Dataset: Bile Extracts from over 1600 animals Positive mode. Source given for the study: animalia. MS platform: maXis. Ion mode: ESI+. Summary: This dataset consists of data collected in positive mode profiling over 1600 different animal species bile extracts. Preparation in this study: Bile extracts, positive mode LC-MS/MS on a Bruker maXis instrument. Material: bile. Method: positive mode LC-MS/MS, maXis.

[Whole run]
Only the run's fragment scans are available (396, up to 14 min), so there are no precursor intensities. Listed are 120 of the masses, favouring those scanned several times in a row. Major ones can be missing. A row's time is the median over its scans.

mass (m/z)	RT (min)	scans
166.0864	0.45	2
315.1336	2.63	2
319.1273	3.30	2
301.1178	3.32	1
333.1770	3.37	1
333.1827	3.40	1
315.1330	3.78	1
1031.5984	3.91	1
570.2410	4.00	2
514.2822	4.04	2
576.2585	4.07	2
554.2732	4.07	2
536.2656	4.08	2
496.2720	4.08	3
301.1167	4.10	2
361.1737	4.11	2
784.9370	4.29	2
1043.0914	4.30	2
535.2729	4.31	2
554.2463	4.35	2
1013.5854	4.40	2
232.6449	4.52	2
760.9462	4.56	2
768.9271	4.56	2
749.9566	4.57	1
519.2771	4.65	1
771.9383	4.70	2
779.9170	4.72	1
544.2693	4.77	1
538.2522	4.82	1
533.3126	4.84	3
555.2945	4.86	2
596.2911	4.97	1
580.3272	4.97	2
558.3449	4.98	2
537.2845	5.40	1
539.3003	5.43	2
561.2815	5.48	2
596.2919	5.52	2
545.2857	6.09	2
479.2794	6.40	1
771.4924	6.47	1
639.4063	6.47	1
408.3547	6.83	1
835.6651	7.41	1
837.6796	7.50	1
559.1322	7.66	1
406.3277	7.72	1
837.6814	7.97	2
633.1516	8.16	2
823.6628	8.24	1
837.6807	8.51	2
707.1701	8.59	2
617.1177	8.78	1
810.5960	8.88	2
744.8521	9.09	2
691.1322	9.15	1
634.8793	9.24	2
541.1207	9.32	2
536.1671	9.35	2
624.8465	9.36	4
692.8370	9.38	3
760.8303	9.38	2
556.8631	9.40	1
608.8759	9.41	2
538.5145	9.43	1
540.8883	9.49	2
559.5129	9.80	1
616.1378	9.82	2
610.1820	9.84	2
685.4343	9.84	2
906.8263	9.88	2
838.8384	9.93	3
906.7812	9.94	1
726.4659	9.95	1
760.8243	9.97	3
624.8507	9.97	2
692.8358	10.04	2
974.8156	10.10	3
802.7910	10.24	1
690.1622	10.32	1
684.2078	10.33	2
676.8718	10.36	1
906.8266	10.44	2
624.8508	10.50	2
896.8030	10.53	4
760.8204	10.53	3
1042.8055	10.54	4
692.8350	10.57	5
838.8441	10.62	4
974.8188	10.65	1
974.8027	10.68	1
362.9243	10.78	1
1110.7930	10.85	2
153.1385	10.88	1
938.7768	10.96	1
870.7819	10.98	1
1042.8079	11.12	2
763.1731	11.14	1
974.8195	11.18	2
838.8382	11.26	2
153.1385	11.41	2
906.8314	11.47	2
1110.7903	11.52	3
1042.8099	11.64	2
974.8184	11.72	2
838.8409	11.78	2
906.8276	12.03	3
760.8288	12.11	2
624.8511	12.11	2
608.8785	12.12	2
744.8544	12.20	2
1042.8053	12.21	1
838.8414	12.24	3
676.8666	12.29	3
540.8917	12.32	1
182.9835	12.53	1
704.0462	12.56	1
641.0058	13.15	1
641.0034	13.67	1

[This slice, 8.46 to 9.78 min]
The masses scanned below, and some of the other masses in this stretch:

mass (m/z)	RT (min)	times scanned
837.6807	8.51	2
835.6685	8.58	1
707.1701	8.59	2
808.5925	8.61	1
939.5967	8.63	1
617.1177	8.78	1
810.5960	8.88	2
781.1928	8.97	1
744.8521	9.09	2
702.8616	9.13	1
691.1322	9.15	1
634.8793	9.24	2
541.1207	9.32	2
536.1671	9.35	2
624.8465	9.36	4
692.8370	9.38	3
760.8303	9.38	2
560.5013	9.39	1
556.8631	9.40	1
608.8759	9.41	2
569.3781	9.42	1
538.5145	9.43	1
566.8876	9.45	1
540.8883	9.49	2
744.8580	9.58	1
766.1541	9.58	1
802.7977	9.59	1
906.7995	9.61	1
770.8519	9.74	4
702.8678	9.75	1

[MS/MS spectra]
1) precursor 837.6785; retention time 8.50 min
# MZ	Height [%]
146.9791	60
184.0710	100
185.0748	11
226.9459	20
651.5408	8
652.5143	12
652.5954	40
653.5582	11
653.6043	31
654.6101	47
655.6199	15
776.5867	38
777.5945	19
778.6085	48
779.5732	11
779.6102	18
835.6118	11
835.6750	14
Tentative composition C47H95N2NaO6P+. (p = 0.60).
Annotated peaks:
m/z 778.6085 C44H86NNaO6P+

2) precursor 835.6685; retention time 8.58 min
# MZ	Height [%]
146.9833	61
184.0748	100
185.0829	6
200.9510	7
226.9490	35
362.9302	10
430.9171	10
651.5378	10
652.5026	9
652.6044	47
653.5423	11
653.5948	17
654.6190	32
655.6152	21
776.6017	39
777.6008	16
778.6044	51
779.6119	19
Tentative composition C47H93N2NaO6P+. A better scan would help confirm this. (p = 0.81).
Annotated peaks:
m/z 146.9833 C4H4O4P+
m/z 778.6044 C44H86NNaO6P+

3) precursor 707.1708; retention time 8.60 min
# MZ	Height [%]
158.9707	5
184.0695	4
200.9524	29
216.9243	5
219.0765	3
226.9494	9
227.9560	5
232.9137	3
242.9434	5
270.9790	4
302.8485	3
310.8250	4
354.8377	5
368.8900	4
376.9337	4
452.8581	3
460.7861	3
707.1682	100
Reads as siloxane background ion. A better scan would help confirm this. (p = 0.93)

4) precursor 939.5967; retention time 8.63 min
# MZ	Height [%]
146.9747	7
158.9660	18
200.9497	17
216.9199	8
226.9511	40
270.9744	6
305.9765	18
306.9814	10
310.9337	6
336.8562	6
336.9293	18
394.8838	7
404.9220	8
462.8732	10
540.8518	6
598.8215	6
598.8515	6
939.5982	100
Tentative composition C51H88O13P+. A better scan would help confirm this.

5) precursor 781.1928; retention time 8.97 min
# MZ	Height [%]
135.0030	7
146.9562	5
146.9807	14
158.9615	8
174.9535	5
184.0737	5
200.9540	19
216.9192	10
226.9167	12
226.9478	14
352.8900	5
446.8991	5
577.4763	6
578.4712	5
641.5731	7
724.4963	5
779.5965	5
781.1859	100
Reads as siloxane background ion. A better scan would help confirm this. (p = 0.93)

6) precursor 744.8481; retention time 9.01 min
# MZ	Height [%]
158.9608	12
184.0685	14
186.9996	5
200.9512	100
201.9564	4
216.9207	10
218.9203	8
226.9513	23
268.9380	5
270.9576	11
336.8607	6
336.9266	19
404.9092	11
Reads as salt cluster ion (C8H13O22PNa11+). (p = 0.62)

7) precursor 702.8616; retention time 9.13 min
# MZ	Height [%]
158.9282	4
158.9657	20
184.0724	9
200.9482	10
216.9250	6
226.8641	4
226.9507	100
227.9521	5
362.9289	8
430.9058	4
Reads as salt cluster ion. (p = 0.64)

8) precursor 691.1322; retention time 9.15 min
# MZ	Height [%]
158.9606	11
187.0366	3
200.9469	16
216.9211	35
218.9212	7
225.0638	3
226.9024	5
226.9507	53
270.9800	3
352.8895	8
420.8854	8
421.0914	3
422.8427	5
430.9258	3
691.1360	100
Reads as inorganic or metal-containing ion. (p = 0.80)

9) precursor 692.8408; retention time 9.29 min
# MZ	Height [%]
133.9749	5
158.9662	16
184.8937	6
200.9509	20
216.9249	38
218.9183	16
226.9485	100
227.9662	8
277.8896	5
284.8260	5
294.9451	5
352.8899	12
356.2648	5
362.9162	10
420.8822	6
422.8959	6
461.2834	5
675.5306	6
Reads as inorganic or metal-containing ion. (p = 0.80)

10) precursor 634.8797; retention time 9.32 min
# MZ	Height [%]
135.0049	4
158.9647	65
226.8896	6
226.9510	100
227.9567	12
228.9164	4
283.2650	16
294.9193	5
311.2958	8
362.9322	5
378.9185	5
Reads as salt cluster ion. (p = 0.80)

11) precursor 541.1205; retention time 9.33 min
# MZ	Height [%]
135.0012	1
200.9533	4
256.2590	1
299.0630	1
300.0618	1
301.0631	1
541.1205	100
Reads as siloxane background ion. A better scan would help confirm this. (p = 0.93)

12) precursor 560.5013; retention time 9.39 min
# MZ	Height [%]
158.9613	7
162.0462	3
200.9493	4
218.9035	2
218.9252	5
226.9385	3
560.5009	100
Reads as inorganic or metal-containing ion. A better scan would help confirm this. (p = 0.78)

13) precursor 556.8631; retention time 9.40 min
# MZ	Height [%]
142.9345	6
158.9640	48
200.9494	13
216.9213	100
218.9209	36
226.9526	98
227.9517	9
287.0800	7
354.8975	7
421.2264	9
Reads as inorganic or metal-containing ion. (p = 0.80)

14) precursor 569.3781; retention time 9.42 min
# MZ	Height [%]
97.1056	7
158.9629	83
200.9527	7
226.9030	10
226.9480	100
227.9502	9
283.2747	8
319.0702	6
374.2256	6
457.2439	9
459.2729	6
The ion is C33H54NaO6+. Another ion of the same compound would help confirm this. Some main peaks are unassigned, so the spectrum may be mixed.

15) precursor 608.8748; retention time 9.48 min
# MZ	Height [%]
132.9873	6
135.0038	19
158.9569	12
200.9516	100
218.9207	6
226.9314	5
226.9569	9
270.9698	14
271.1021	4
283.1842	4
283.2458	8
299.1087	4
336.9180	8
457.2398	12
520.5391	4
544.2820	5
Reads as inorganic or metal-containing ion. (p = 0.80)

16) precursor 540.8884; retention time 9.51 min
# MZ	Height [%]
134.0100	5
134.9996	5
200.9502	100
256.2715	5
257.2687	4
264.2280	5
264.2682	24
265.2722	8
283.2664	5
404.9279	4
Reads as inorganic or metal-containing ion. A better scan would help confirm this. (p = 0.77)

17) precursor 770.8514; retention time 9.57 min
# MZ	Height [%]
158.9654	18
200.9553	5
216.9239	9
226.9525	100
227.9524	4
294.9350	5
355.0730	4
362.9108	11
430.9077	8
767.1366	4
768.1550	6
Reads as salt cluster ion. (p = 0.90)

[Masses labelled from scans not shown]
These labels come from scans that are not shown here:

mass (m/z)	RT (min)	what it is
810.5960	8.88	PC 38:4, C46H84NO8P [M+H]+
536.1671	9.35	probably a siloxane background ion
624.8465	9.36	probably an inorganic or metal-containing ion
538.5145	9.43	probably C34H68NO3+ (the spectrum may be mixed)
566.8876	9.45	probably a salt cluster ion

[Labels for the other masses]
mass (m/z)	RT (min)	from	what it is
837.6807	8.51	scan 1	tentatively C47H95N2NaO6P+
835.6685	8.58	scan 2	tentatively C47H93N2NaO6P+
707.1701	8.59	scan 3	probably a siloxane background ion
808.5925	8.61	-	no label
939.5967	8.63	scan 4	tentatively C51H88O13P+
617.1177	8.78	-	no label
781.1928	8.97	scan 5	probably a siloxane background ion
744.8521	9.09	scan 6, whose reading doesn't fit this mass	no label
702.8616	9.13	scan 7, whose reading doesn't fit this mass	no label
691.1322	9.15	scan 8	probably an inorganic or metal-containing ion
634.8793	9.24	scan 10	probably a salt cluster ion
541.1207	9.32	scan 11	probably a siloxane background ion
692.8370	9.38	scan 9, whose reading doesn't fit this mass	no label
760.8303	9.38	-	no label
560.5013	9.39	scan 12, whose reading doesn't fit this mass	no label
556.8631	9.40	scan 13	probably an inorganic or metal-containing ion
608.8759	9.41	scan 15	probably an inorganic or metal-containing ion
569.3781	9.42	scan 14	probably C33H54NaO6+ (the spectrum may be mixed)
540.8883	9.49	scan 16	probably an inorganic or metal-containing ion
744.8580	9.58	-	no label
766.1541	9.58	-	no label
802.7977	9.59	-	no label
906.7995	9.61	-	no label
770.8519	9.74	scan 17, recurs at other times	probably a salt cluster ion (perhaps background, or a peak's tail)
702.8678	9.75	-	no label